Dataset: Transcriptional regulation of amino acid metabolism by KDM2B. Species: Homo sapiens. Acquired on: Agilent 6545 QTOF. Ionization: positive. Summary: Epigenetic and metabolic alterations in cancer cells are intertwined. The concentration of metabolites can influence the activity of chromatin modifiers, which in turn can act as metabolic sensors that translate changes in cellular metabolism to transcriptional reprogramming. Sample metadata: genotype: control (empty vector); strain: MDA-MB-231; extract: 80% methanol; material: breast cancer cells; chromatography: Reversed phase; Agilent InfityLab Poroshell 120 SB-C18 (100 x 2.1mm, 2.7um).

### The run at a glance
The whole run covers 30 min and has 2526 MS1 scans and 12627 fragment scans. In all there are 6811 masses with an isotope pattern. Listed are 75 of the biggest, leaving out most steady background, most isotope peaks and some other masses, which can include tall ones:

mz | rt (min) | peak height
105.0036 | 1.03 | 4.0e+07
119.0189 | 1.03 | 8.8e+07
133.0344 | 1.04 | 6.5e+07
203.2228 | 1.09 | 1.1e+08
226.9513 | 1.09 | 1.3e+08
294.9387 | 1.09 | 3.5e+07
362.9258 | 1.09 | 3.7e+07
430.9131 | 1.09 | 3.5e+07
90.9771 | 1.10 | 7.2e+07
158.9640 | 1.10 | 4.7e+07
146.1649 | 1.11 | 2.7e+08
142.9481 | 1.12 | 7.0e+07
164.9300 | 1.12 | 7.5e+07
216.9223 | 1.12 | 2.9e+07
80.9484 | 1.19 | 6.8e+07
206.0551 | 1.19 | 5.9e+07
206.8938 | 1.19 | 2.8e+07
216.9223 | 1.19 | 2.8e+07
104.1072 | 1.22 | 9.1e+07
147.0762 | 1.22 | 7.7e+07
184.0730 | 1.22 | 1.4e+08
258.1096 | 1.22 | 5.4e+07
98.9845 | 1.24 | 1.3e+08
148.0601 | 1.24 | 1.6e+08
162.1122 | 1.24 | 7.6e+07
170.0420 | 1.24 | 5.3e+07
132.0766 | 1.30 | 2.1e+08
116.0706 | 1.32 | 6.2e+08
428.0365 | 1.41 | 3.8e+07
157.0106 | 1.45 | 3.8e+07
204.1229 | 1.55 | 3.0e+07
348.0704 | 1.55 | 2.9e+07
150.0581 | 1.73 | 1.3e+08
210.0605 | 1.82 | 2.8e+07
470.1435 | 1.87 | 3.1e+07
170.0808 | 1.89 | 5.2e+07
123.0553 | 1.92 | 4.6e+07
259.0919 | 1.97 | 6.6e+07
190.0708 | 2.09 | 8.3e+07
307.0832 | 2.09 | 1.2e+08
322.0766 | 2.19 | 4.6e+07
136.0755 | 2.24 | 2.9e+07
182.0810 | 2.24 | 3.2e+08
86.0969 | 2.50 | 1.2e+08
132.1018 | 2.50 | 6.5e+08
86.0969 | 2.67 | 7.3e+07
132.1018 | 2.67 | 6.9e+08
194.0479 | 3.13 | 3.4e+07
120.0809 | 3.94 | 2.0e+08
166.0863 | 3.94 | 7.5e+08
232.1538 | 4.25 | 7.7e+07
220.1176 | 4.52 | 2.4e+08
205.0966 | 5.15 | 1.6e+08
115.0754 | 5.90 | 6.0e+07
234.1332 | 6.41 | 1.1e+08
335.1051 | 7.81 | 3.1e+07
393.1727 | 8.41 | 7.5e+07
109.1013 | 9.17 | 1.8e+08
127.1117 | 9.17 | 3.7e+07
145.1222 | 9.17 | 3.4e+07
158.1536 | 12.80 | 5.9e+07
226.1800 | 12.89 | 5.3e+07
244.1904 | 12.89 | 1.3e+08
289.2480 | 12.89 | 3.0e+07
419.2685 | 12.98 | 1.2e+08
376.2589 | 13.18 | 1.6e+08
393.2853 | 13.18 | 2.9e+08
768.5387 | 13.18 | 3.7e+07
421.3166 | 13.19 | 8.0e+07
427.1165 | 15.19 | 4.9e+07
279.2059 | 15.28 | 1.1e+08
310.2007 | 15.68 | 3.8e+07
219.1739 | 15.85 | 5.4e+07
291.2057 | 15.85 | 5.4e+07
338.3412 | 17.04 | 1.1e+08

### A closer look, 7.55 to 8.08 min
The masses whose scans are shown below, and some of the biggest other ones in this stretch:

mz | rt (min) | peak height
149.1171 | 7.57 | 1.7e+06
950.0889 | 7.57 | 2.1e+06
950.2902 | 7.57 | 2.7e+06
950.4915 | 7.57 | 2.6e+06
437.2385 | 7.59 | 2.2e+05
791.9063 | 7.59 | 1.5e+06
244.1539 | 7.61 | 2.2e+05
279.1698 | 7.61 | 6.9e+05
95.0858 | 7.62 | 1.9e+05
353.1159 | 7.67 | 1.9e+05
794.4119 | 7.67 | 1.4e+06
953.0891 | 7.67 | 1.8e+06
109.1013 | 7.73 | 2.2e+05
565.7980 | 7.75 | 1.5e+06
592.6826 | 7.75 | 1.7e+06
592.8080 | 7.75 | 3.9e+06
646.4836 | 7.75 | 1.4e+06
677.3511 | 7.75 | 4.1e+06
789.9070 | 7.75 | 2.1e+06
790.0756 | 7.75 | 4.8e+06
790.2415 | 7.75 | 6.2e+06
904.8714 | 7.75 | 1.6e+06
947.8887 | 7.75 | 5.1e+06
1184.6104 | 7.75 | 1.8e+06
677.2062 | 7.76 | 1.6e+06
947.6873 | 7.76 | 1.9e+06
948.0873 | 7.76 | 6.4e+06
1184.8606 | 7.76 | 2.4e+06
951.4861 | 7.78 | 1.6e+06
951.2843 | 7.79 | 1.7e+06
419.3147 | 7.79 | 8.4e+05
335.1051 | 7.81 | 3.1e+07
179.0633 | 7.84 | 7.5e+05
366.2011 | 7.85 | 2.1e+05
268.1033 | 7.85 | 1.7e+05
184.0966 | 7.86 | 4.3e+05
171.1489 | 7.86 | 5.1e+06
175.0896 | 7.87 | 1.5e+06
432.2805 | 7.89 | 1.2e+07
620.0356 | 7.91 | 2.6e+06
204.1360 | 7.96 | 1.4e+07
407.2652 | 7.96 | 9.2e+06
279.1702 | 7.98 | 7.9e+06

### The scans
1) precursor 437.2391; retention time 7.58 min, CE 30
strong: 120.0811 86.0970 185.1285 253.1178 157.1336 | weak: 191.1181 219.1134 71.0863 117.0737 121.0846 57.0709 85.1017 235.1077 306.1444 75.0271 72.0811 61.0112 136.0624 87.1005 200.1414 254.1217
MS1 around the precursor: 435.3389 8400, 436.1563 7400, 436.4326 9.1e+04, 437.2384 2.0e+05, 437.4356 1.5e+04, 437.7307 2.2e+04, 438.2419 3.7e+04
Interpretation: Ion C21H33N4O6+, likely [M+H]+ of C21H32N4O6; structure open. Estimated probability 0.99. Class: Polypeptides.

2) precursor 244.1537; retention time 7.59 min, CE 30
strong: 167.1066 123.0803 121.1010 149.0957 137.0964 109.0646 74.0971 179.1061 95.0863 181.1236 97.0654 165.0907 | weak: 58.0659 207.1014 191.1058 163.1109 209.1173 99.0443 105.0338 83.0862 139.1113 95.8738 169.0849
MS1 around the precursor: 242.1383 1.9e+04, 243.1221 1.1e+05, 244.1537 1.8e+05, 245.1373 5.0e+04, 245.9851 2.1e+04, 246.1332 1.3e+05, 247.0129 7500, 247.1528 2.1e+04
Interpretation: The ion is C12H22NO4+. Estimated probability 1.00.

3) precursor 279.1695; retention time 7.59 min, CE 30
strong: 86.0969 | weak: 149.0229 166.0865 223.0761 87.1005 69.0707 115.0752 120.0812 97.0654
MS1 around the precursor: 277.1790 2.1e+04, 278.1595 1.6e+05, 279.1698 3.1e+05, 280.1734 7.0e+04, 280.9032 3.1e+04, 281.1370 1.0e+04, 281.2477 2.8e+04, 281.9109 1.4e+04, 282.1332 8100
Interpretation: Ion C15H23N2O3+, likely [M+H]+ of C15H22N2O3; structure open. Estimated probability 0.99. Class: Carboxylic acids and derivatives.
Structure candidates for C15H22N2O3 [M+H]+, most likely first: H-Ile-Phe, CCC(C)C(N)C(=O)NC(Cc1ccccc1)C(=O)O (0.17); H-Leu-Phe-OH, CC(C)CC(N)C(=O)NC(Cc1ccccc1)C(=O)O (0.06); not listed (0.77)

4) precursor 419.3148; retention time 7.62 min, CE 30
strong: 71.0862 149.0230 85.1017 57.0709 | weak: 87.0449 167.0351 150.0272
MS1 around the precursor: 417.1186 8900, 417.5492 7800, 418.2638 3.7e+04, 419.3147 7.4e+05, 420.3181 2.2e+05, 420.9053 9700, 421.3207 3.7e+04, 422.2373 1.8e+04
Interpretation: Low-mass fragments fit 87.0449 C4H7O2+, 85.1017 C6H13+, 71.0862 C5H11+.

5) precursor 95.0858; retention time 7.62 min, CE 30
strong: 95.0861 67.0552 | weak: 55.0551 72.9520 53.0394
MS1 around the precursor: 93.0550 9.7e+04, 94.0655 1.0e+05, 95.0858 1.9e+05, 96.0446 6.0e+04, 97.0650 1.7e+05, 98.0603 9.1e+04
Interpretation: The ion is C7H11+. Estimated probability 1.00.

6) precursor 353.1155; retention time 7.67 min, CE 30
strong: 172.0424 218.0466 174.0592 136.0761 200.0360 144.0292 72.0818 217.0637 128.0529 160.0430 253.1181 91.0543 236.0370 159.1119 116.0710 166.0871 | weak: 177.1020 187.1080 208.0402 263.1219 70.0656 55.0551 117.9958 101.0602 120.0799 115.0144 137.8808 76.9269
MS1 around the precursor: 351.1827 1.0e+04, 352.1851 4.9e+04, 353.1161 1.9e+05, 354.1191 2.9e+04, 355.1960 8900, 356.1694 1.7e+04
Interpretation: Ion C16H21N2O5S+, likely [M+H]+ of C16H20N2O5S; structure open. Estimated probability 0.94.
Structure candidates for C16H20N2O5S [M+H]+, most likely first: Benzylpenicilloic acid, CC1(C)SC(C(NC(=O)Cc2ccccc2)C(=O)O)NC1C(=O)O (0.43); CC1(C)C(C(=O)O)N2C(=O)C(NC(=O)Cc3ccccc3)C2[SH]1O (0.10); CC(C)(S)C(NC=C(NC(=O)Cc1ccccc1)C(=O)O)C(=O)O (0.03); not listed (0.44)

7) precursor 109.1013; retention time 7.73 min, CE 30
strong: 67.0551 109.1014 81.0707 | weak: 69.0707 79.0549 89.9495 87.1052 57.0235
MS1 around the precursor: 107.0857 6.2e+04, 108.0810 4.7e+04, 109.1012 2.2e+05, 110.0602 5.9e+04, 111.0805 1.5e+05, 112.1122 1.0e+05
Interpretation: The ion is C8H13+. Estimated probability 1.00.

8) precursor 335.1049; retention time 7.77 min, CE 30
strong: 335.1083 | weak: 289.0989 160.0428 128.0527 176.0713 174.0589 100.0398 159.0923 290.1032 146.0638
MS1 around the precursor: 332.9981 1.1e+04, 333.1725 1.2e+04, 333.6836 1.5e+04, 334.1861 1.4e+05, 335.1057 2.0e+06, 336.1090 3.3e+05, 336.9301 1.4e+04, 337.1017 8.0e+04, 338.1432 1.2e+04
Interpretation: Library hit: Penicillin G; C16H18N2O4S; [M+H]+; c1cccc(CC(=O)NC2C(=O)N3C2SC(C)(C)C3C(=O)O)c1. No standard was run, so an isomer is possible. Compound class: Carboxylic acids and derivatives.

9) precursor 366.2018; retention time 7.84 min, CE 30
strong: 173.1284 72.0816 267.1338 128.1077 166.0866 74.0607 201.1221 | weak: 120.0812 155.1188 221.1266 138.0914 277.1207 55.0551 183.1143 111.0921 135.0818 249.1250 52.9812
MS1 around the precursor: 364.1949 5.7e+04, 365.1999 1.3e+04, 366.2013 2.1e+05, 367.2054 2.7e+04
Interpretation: Tentatively Val-Thr-Phe, CC(C)C(N)C(=O)NC(C(=O)NC(Cc1ccccc1)C(=O)O)C(C)O or a related isomer (C18H27N3O5, [M+H]+). Estimated probability 0.57. Class: Polypeptides.

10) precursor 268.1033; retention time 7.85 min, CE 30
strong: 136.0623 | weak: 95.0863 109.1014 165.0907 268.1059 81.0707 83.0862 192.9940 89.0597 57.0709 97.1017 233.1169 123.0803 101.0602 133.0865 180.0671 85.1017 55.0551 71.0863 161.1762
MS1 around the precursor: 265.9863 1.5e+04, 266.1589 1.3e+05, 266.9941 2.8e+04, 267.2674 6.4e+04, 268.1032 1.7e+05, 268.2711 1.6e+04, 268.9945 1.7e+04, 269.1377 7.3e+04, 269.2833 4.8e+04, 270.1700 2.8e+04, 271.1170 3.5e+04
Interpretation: [M+H]+ of C10H13N5O4; probably Adenosine, Nc1ncnc2c1ncn2C1OC(CO)C(O)C1O or a near isomer. Estimated probability 0.77. Class: Purine nucleosides.
Structure candidates for C10H13N5O4 [M+H]+, most likely first: Adenosine, Nc1ncnc2c1ncn2C1OC(CO)C(O)C1O (0.39); not listed (0.61)

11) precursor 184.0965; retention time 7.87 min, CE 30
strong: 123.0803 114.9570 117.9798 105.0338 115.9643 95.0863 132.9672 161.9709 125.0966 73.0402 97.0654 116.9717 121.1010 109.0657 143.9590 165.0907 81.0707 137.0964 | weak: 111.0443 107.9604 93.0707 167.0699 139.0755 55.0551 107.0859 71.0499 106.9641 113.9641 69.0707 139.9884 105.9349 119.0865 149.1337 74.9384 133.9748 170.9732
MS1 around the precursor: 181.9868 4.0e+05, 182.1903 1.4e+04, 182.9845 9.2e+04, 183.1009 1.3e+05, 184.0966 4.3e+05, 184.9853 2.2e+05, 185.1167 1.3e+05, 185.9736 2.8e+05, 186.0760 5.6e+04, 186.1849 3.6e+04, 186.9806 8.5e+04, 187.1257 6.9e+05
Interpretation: The ion is C9H14NO3+.

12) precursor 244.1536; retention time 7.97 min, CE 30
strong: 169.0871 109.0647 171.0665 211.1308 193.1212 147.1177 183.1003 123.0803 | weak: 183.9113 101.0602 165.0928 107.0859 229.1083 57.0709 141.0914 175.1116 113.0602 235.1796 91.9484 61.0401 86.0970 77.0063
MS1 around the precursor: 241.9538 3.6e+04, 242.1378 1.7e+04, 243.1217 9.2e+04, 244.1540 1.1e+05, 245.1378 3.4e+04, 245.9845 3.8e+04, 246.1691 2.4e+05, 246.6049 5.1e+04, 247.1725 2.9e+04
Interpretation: Ion C12H22NO4+, likely [M+NH4]+ of C12H18O4; structure open. Estimated probability 0.84.

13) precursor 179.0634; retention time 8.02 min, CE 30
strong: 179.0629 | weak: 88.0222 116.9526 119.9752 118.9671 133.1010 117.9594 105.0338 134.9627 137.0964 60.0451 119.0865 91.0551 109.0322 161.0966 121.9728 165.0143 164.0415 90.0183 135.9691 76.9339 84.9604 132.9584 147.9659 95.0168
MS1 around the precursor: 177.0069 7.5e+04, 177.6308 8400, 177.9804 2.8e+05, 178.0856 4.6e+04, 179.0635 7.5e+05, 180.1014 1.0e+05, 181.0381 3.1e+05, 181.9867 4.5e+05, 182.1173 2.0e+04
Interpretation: Likely inorganic or metal-containing ion. A better scan would help confirm this. Estimated probability 0.78.

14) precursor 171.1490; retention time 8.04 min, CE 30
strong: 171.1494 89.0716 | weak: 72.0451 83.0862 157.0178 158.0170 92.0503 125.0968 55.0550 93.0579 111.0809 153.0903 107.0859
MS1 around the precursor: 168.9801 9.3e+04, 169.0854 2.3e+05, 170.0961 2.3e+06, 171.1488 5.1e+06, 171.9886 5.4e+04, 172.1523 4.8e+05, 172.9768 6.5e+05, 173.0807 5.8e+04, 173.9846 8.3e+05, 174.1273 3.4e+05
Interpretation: Tentatively 3-Cyclohexyl-1,1-dimethylurea, CN(C)C(=O)NC1CCCCC1 (C9H18N2O, [M+H]+). Estimated probability 0.65.
Structure candidates for C9H18N2O [M+H]+, most likely first: 3-Cyclohexyl-1,1-dimethylurea, CN(C)C(=O)NC1CCCCC1 (0.65); not listed (0.35)

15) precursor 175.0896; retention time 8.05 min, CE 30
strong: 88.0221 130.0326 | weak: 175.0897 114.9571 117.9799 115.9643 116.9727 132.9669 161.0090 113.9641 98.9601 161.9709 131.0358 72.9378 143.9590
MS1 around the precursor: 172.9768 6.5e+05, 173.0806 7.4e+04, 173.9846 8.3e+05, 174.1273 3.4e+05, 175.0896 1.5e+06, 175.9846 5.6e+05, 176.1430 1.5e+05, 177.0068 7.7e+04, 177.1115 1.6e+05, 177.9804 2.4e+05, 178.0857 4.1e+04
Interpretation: Ion C7H15N2OS+, likely [M+H]+ of C7H14N2OS; structure open. Estimated probability 0.89.
Structure candidates for C7H14N2OS [M+H]+, most likely first: N,N-dimethylmorpholine-4-carbothioamide, CN(C)C(=S)N1CCOCC1 (0.37); not listed (0.63)

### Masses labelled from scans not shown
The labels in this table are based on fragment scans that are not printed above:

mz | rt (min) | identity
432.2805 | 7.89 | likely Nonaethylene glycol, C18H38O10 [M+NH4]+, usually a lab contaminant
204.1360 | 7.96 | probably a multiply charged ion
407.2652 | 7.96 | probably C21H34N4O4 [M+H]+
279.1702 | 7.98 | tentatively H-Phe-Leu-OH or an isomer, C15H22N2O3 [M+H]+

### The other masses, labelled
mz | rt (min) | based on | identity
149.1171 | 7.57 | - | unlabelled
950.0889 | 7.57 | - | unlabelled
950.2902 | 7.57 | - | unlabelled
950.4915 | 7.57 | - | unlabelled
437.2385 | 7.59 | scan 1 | probably C21H32N4O6 [M+H]+
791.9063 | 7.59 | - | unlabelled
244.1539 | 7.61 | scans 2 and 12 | probably C12H18O4 [M+NH4]+
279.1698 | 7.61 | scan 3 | probably C15H22N2O3 [M+H]+
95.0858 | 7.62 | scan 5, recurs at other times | C7H11+ (perhaps background, or a peak's tail)
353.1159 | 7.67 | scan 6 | probably C16H20N2O5S [M+H]+
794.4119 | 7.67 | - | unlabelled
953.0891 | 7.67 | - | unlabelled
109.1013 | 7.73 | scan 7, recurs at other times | C8H13+ (perhaps background, or a peak's tail)
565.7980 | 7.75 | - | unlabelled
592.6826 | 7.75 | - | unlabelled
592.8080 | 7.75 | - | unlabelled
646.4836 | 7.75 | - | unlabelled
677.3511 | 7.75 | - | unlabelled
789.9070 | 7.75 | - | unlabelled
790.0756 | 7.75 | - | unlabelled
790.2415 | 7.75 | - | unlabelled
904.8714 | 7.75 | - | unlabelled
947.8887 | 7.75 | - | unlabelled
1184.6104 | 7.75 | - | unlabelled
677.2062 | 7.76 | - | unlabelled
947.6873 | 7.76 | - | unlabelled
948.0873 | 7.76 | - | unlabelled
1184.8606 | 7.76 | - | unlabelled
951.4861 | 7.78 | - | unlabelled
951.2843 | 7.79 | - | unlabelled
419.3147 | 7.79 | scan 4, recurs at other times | unlabelled (perhaps background, or a peak's tail)
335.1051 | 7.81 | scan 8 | putatively Penicillin G, C16H18N2O4S [M+H]+
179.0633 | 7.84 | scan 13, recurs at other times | probably an inorganic or metal-containing ion (perhaps background, or a peak's tail)
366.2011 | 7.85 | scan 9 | tentatively Val-Thr-Phe or an isomer, C18H27N3O5 [M+H]+
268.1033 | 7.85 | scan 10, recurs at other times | likely Adenosine or an isomer, C10H13N5O4 [M+H]+ (perhaps background, or a peak's tail)
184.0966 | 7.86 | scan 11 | probably C9H14NO3+
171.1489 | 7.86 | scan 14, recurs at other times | tentatively 3-Cyclohexyl-1,1-dimethylurea, C9H18N2O [M+H]+ (perhaps background, or a peak's tail)
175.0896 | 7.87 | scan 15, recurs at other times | probably C7H14N2OS [M+H]+ (perhaps background, or a peak's tail)
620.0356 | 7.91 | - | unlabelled